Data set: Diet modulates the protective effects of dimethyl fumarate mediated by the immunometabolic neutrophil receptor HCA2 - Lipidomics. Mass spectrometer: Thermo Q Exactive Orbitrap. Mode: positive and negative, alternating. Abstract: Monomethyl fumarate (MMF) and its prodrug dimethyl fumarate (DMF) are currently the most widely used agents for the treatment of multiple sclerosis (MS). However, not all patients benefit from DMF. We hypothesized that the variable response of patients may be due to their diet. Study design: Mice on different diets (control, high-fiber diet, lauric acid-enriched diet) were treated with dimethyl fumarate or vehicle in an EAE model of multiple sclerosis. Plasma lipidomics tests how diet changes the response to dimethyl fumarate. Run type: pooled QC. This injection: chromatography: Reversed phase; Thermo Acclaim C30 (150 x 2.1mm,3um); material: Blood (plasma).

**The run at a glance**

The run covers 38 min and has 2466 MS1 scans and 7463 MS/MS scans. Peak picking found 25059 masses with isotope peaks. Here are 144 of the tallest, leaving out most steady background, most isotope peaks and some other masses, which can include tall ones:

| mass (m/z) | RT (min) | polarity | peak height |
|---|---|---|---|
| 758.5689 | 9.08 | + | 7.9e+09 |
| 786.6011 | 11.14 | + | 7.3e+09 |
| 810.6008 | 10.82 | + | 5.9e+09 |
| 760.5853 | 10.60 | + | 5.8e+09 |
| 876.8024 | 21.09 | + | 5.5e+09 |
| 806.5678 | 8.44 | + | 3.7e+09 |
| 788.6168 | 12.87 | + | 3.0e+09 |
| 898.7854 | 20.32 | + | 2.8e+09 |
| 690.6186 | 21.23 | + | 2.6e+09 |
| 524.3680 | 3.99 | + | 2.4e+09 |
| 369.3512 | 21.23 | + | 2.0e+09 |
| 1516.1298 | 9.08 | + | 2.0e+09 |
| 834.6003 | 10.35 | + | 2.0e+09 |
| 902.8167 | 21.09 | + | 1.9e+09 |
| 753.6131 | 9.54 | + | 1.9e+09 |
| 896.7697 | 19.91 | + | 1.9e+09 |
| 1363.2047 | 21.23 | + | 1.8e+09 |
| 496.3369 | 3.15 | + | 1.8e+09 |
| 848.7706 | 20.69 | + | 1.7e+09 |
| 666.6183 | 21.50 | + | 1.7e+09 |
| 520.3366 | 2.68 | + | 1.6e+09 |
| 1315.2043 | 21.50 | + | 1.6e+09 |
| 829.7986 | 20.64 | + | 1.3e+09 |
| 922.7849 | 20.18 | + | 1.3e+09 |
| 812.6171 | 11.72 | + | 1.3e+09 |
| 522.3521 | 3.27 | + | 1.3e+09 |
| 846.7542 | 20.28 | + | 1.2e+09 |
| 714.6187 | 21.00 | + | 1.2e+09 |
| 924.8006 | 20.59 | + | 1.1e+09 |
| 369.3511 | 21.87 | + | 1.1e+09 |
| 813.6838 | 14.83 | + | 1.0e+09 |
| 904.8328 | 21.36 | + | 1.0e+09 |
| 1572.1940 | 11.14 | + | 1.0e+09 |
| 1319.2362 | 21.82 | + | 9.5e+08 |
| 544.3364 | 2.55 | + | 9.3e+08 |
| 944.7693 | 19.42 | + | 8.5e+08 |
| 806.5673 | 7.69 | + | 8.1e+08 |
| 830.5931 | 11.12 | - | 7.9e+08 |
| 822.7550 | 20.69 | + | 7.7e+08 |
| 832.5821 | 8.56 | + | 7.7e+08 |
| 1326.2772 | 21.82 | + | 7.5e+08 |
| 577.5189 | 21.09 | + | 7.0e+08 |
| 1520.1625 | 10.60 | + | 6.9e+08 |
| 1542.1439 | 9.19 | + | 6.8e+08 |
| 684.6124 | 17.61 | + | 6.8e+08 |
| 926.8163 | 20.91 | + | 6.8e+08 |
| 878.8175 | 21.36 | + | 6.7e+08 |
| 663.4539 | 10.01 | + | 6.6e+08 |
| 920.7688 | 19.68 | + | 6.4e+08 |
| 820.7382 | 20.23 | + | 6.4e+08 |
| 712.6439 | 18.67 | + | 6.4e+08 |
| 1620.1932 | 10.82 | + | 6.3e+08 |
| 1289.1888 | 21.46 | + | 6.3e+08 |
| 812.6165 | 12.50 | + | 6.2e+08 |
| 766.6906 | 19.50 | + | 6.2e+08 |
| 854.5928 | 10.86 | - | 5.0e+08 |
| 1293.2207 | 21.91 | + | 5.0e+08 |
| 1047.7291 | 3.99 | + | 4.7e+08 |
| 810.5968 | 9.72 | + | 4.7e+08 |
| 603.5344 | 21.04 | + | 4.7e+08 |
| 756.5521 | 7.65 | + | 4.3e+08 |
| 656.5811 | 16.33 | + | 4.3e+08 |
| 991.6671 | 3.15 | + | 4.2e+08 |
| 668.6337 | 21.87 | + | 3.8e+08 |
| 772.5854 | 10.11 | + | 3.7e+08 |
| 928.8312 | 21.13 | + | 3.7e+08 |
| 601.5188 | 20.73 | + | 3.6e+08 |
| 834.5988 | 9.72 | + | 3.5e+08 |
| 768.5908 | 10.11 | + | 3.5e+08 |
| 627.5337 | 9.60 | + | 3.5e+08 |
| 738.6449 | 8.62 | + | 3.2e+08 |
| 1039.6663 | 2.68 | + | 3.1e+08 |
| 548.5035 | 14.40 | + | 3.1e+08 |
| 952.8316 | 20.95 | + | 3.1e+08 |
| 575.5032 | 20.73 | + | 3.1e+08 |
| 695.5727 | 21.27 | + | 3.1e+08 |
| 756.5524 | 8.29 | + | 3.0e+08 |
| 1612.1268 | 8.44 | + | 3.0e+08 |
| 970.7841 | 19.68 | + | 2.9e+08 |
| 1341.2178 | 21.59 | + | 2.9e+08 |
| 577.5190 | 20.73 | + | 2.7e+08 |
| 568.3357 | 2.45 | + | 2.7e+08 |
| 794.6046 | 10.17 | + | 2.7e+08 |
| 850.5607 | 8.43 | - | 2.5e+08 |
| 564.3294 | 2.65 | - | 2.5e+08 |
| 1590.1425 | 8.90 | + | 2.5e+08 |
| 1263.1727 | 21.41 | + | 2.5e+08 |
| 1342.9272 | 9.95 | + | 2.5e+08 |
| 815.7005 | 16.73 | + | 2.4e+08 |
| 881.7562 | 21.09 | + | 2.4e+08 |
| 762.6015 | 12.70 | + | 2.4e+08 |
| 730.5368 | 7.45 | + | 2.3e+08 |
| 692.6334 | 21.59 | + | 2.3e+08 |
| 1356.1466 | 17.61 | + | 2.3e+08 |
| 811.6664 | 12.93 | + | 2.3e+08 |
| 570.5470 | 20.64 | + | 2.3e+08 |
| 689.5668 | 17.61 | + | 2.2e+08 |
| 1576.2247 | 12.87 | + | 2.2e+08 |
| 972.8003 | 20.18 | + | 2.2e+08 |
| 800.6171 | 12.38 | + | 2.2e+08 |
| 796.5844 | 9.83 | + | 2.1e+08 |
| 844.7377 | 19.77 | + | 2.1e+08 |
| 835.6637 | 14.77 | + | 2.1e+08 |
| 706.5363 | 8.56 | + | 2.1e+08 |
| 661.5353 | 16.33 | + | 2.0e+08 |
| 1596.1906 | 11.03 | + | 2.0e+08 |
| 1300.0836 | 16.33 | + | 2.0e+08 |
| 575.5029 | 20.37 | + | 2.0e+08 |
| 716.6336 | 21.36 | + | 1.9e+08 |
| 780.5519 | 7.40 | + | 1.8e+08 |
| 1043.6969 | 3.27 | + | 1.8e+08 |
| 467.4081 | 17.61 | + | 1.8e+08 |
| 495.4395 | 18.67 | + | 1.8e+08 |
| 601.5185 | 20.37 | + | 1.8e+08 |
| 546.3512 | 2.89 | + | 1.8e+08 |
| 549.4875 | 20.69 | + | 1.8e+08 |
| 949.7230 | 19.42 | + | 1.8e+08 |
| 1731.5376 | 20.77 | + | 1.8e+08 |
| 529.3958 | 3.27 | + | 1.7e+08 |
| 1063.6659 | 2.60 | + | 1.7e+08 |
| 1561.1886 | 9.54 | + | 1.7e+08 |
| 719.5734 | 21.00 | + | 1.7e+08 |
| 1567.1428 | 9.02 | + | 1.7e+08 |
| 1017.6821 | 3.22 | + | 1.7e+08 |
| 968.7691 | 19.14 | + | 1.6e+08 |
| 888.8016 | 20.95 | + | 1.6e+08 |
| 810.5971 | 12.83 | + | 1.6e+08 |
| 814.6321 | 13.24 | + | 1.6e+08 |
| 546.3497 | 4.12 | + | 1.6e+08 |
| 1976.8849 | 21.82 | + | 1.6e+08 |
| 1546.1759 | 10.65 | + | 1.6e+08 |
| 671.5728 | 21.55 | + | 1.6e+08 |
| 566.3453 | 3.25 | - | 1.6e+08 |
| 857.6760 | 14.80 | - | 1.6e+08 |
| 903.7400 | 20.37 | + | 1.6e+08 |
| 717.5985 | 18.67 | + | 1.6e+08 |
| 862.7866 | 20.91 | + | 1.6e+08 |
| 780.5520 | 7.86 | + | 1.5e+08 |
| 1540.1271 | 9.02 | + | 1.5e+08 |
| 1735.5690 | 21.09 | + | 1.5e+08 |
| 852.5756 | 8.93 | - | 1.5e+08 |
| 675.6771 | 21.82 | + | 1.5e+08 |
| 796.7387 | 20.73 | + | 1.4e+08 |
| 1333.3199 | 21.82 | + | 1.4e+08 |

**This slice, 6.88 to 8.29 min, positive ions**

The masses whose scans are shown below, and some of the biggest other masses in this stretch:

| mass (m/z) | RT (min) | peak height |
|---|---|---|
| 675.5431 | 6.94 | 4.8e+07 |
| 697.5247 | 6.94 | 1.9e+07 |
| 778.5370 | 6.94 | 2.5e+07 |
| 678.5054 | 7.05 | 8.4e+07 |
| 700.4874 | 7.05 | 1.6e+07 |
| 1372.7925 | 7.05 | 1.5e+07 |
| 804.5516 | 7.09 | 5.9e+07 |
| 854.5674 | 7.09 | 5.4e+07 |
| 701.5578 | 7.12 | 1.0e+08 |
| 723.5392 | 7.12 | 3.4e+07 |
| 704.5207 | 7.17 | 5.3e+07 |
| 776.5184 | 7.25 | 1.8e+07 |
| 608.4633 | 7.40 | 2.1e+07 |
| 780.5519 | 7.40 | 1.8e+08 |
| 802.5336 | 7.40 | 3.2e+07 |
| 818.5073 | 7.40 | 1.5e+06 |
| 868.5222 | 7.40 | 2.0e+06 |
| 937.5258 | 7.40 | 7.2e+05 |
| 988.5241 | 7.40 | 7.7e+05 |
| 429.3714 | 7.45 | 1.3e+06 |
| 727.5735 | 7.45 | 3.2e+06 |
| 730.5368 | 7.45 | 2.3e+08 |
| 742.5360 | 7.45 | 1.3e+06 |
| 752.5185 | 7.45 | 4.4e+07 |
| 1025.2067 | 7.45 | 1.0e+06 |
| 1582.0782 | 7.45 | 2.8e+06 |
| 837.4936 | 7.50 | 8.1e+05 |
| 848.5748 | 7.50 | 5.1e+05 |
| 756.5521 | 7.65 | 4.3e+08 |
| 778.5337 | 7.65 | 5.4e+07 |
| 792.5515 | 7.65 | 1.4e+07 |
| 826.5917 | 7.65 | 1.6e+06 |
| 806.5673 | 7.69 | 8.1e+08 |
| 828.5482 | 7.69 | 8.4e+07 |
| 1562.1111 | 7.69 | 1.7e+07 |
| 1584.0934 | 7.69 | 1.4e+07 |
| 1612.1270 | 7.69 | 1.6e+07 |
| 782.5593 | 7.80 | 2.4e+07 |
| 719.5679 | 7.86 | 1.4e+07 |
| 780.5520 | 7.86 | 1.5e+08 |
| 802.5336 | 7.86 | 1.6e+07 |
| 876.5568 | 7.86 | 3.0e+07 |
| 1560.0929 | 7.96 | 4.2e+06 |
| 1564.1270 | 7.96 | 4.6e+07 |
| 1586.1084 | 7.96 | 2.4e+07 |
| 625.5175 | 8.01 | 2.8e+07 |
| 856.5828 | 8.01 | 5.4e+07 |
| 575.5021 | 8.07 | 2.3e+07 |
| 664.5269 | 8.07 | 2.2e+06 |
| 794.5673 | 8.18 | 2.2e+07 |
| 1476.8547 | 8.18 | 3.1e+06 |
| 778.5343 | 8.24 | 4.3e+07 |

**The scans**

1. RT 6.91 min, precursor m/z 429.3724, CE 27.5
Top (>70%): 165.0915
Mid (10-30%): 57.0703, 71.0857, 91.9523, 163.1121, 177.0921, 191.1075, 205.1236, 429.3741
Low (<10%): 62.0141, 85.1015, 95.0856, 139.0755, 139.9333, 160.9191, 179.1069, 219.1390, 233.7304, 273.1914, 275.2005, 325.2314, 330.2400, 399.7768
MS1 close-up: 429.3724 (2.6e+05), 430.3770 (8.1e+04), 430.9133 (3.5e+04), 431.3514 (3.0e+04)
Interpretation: Composition C29H49O2+; not identified further. Class: Prenol lipids.
Structure candidates for C29H48O2 [M+H]+, most likely first:
- Cc1c(C)c2c(c(C)c1O)CCC(C)(C=CCC(C)CCCC(C)CCCC(C)C)O2 (26%)
- something else (74%)
Annotated peaks:
- 429.3741: precursor
- 275.2005: C18H27O2+ (loss of C11H22)
- 219.1390: C14H19O2+
- 205.1236: C13H17O2+
- 191.1075: C12H15O2+
- 179.1069: C11H15O2+
- 177.0921: C11H13O2+
- 165.0915: C10H13O2+
- 163.1121: C11H15O+
- 139.0755: C8H11O2+
- 95.0856: C7H11+
- 85.1015: C6H13+
- 71.0857: C5H11+
- 57.0703: C4H9+

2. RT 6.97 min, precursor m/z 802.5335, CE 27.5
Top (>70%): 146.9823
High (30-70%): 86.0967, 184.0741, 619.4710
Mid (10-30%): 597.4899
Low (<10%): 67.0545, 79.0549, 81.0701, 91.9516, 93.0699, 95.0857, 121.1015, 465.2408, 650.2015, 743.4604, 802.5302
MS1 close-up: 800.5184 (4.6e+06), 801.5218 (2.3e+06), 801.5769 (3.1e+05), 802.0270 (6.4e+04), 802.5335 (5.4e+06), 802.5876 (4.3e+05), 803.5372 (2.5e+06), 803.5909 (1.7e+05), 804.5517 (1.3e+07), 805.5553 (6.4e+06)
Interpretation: Lipid PC 36:5 (C44H78NO8P, [M+Na]+); chains and positions are not fixed.
Annotated peaks:
- 802.5302: precursor
- 743.4604: C41H69NaO8P+ (loss of C3H9N)
- 146.9823: C2H5NaO4P+
- 86.0967: C5H12N+
- 81.0701: C6H9+

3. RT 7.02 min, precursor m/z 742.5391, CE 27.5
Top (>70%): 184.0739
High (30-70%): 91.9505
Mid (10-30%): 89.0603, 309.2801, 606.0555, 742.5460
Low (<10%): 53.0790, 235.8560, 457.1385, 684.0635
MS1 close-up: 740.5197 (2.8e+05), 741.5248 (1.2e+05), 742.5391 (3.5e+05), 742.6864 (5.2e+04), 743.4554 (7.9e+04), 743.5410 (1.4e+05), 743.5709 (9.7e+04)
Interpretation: The ion is best explained as C41H77NO8P+.
Annotated peaks:
- 742.5460: precursor
- 309.2801: C20H37O2+
- 184.0739: C5H15NO4P+

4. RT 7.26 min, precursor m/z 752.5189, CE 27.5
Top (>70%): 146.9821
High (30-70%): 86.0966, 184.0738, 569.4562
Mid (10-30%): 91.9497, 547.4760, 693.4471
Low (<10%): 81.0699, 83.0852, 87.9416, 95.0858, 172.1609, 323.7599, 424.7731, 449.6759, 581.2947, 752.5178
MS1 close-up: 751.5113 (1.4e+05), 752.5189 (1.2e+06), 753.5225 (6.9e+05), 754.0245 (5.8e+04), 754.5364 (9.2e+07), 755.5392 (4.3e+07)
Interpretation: Likely formula C40H76NO8P ([M+Na]+, ion C40H76NNaO8P+). Class: Glycerophospholipids.
Annotated peaks:
- 752.5178: precursor
- 693.4471: C37H67NaO8P+ (loss of C3H9N)
- 547.4760: C35H63O4+
- 146.9821: C2H5NaO4P+
- 95.0858: C7H11+
- 86.0966: C5H12N+
- 83.0852: C6H11+

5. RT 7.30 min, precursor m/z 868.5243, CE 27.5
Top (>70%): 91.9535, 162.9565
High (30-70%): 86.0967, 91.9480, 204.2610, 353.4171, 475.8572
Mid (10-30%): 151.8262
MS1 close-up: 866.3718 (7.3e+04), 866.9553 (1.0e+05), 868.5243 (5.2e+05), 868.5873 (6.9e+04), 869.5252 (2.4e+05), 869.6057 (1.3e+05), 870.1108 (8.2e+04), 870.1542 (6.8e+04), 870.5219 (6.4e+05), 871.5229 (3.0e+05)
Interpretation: Ion formula probably C48H80KNO8P+. This ion alone may not settle the call. Much of the strong signal is not assigned to this ion.

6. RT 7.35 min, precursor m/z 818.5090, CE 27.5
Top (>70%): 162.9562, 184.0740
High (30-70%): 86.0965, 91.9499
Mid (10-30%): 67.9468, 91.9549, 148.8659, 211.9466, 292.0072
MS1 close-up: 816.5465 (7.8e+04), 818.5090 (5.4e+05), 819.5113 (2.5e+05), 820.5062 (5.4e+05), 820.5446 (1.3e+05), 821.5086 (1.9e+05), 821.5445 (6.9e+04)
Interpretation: This mass peaks at the same time as that of scan 2, and together they fit one molecule, C44H78NO8P, as [M+Na]+ there and [M+K]+ here. Likely the lipid PC 36:5 (C44H78NO8P, [M+K]+). This ion alone may not settle the call.
Annotated peaks:
- 162.9562: C2H5KO4P+
- 86.0965: C5H12N+

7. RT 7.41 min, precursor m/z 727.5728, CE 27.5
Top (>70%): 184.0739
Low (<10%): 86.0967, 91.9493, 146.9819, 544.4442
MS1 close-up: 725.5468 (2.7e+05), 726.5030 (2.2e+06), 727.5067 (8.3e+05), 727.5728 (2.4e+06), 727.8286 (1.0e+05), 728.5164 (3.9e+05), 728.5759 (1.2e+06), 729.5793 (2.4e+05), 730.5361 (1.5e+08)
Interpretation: Likely formula C41H79N2O6P ([M+H]+, ion C41H80N2O6P+). Class: Sphingolipids.
Annotated peaks:
- 184.0739: C5H15NO4P+
- 86.0967: C5H12N+

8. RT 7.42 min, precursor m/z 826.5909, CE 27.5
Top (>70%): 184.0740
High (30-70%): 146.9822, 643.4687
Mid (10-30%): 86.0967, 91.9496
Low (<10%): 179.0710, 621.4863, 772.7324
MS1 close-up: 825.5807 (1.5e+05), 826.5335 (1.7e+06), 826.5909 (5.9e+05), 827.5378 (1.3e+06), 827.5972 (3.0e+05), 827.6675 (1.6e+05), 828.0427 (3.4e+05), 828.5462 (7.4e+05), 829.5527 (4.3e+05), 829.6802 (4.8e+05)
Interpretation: Likely the lipid PC 38:4;O (C46H84NO9P, [M+H]+). This scan alone may not settle the call. The spectrum may be mixed.
Annotated peaks:
- 643.4687: C36H68O7P+ (loss of C10H17NO2)
- 621.4863: C34H70O7P+
- 184.0740: C5H15NO4P+
- 86.0967: C5H12N+

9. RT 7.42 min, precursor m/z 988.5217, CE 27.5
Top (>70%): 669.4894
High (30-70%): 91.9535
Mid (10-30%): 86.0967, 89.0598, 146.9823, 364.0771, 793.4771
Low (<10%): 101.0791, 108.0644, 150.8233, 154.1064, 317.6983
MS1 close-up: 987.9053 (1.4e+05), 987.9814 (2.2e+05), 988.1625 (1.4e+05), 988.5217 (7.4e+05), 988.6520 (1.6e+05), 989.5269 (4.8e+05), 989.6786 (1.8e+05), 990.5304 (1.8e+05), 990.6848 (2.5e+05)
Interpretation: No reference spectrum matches. No confident formula. By mass alone: 89.0598 C4H9O2+, 86.0967 C5H12N+. Possible markers: 89.0598 (polyethylene glycol unit), 86.0967 (leucine or isoleucine immonium).

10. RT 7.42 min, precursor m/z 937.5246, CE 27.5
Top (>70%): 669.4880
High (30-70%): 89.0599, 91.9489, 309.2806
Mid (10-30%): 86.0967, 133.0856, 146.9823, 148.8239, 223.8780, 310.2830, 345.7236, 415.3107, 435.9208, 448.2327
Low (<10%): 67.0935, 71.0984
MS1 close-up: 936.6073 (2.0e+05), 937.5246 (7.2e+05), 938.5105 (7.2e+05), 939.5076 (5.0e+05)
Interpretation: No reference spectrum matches. No confident formula. By mass alone: 89.0599 C4H9O2+, 86.0967 C5H12N+. Possible markers: 89.0599 (polyethylene glycol unit), 86.0967 (leucine or isoleucine immonium).

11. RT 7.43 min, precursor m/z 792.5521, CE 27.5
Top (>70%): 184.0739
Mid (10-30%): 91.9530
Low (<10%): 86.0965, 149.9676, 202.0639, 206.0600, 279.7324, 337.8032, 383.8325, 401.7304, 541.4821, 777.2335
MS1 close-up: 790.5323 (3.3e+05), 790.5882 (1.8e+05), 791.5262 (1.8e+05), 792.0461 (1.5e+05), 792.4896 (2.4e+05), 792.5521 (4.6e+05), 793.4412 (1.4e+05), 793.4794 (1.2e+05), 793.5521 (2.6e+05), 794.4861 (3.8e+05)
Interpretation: Composition C45H79NO8P+; not identified further. Class: Glycerophospholipids. This scan alone may not settle the call.
Annotated peaks:
- 541.4821: C33H65O5+
- 184.0739: C5H15NO4P+
- 86.0965: C5H12N+

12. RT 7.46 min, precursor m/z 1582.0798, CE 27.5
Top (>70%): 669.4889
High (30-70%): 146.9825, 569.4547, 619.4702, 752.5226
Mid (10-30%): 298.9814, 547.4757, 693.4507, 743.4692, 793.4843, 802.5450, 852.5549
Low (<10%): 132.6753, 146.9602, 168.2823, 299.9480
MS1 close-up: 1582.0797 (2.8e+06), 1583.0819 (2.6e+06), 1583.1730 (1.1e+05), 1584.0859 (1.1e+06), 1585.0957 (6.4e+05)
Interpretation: This mass peaks at the same time as that of scan 2, and the two masses fit one molecule, C44H78NO8P, as [M+Na]+ there and [2M+Na]+ here. So this ion is probably C88H156N2NaO16P2+.

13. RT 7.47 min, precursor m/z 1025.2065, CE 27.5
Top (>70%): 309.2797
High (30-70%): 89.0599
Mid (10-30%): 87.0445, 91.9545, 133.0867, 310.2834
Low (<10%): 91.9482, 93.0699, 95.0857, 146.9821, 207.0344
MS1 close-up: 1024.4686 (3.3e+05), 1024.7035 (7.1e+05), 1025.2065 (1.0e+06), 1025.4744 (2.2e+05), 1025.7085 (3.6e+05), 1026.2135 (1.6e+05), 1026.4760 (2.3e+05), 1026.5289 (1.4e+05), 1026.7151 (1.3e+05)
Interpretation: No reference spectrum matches. No confident formula. By mass alone: 95.0857 C7H11+, 93.0699 C7H9+, 89.0599 C4H9O2+, 87.0445 C4H7O2+. Possible markers: 89.0599 (polyethylene glycol unit).

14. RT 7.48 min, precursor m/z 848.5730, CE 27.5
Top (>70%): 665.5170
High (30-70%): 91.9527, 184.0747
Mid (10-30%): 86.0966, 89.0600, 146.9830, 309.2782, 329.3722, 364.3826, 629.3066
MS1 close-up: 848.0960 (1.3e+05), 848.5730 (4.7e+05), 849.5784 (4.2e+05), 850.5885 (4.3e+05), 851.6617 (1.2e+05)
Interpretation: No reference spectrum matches. No confident formula. By mass alone: 89.0600 C4H9O2+, 86.0966 C5H12N+. Possible markers: 89.0600 (polyethylene glycol unit).

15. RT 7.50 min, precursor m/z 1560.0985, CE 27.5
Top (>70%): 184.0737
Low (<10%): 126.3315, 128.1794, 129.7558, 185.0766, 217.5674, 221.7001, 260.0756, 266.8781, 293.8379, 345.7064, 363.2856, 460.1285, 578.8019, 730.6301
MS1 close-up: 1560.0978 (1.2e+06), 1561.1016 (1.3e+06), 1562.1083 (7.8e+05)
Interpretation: Likely the lipid PC 36:5 (C44H78NO8P, [2M+H]+). This ion alone may not settle the call.
Annotated peaks:
- 363.2856: C18H39N2O5+
- 184.0737: C5H15NO4P+

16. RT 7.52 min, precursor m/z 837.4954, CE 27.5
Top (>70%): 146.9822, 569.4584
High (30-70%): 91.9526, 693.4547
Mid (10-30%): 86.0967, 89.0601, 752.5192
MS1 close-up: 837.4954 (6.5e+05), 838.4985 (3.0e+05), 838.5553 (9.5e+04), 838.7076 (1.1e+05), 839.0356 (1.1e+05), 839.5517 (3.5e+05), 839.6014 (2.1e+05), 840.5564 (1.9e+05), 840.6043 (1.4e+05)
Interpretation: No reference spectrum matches. No confident formula. By mass alone: 89.0601 C4H9O2+, 86.0967 C5H12N+. Possible markers: 89.0601 (polyethylene glycol unit), 86.0967 (leucine or isoleucine immonium).

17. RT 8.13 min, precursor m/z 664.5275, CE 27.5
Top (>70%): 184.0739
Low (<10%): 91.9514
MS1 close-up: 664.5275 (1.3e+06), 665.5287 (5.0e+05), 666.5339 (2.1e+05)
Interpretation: Likely formula C36H74NO7P ([M+H]+, ion C36H75NO7P+). Class: Glycerophospholipids.
Annotated peaks:
- 184.0739: C5H15NO4P+

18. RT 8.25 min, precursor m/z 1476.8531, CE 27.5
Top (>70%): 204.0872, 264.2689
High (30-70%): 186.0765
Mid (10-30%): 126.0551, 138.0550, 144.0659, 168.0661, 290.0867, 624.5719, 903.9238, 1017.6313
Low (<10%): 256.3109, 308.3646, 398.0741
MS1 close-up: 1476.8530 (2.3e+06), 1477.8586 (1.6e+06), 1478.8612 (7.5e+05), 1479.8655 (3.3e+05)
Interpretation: Likely formula C73H125N3O27 ([M+H]+, ion C73H126N3O27+). Class: Sphingolipids.
Annotated peaks:
- 290.0867: C11H16NO8+
- 264.2689: C18H34N+
- 204.0872: C8H14NO5+
- 186.0765: C8H12NO4+
- 168.0661: C8H10NO3+
- 144.0659: C6H10NO3+
- 138.0550: C7H8NO2+
- 126.0551: C6H8NO2+

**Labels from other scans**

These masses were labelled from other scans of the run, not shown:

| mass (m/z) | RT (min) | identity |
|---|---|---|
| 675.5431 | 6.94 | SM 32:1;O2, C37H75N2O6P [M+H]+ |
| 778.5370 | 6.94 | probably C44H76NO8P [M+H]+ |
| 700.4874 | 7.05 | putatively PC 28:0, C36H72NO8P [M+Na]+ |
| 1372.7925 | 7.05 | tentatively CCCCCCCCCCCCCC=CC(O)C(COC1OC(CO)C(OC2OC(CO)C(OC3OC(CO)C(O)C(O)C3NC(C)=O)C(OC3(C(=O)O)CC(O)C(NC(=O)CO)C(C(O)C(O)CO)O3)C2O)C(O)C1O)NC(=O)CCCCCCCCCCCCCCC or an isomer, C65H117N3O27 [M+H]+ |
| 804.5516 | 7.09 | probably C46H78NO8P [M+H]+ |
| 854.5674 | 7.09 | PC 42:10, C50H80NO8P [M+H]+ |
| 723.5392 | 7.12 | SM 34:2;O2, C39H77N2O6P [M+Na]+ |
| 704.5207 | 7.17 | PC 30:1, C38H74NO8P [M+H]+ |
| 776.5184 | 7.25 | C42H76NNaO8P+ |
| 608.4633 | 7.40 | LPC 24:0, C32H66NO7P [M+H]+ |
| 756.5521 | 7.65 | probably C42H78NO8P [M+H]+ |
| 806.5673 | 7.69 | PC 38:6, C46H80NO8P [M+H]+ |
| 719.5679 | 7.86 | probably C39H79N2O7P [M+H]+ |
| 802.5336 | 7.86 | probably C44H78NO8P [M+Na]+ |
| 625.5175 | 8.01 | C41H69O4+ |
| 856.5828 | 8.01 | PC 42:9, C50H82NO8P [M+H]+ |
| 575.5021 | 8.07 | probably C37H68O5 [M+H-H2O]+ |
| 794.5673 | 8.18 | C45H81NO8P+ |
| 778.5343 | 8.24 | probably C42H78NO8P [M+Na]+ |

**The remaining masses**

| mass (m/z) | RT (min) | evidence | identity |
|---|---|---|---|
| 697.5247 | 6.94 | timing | probably [M+Na]+ of the molecule that gives 675.5431 (SM 32:1;O2) |
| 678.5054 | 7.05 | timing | probably [M+H]+ of the molecule that gives 700.4874 (putatively PC 28:0) |
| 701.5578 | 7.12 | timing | probably [M+H]+ of the molecule that gives 723.5392 (SM 34:2;O2) |
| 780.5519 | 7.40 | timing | probably [M+H]+ of the molecule that gives 802.5336 (PC 36:5) |
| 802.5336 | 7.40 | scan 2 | PC 36:5, C44H78NO8P [M+Na]+ |
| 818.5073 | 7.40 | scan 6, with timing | probably [M+K]+ of the molecule that gives 802.5336 (PC 36:5) |
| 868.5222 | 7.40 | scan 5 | tentatively C48H80KNO8P+ (the spectrum may be mixed) |
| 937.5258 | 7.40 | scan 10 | unknown |
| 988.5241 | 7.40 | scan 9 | unknown |
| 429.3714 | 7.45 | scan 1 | C29H49O2+ |
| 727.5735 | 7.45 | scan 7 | probably C41H79N2O6P [M+H]+ |
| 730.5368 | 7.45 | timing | probably [M+H]+ of the molecule that gives 752.5185 (C40H76NO8P) |
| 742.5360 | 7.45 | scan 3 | C41H77NO8P+ |
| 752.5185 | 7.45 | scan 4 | probably C40H76NO8P [M+Na]+ |
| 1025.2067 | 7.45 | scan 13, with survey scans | probably an isotope peak of 1024.7053 |
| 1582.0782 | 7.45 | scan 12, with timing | probably [2M+Na]+ of the molecule that gives 802.5336 (PC 36:5) |
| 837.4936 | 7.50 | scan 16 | unknown |
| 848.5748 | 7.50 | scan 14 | unknown |
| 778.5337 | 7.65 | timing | probably [M+Na]+ of the molecule that gives 756.5521 (C42H78NO8P) |
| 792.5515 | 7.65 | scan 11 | probably C45H79NO8P+ |
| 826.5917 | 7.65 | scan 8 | likely PC 38:4;O, C46H84NO9P [M+H]+ (the spectrum may be mixed) |
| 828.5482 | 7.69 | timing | probably [M+Na]+ of the molecule that gives 806.5673 (PC 38:6) |
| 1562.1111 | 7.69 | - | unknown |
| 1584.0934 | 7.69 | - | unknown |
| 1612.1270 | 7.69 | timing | probably [2M+H]+ of the molecule that gives 806.5673 (PC 38:6) |
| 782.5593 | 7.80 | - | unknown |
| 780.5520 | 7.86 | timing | probably [M+H]+ of the molecule that gives 1560.0929 (likely PC 36:5) |
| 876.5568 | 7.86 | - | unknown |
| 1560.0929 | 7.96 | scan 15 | likely PC 36:5, C44H78NO8P [2M+H]+ |
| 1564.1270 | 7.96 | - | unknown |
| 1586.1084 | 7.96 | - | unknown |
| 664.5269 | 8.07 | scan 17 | probably C36H74NO7P [M+H]+ |
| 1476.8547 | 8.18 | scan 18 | probably C73H125N3O27 [M+H]+ |

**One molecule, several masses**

- At 6.94 min, 2 masses probably come from one molecule, SM 32:1;O2 (C37H75N2O6P): 675.5431 [M+H]+ and 697.5247 [M+Na]+.
- At 7.05 min, 2 masses probably come from one molecule, putatively PC 28:0 (C36H72NO8P): 700.4874 [M+Na]+ and 678.5054 [M+H]+.
- At 7.12 min, 2 masses probably come from one molecule, SM 34:2;O2 (C39H77N2O6P): 723.5392 [M+Na]+ and 701.5578 [M+H]+.
- At 7.40 min, 4 masses probably come from one molecule, PC 36:5 (C44H78NO8P): 802.5336 [M+Na]+, 780.5519 [M+H]+, 818.5073 [M+K]+ and 1582.0782 [2M+Na]+.
- At 7.45 min, 2 masses probably come from one molecule, C40H76NO8P: 752.5185 [M+Na]+ and 730.5368 [M+H]+.
- At 7.65 min, 2 masses probably come from one molecule, C42H78NO8P: 756.5521 [M+H]+ and 778.5337 [M+Na]+.
- At 7.69 min, 3 masses probably come from one molecule, PC 38:6 (C46H80NO8P): 806.5673 [M+H]+, 828.5482 [M+Na]+ and 1612.1270 [2M+H]+.
- At 7.96 min, 2 masses probably come from one molecule, likely PC 36:5 (C44H78NO8P): 1560.0929 [2M+H]+ and 780.5520 [M+H]+.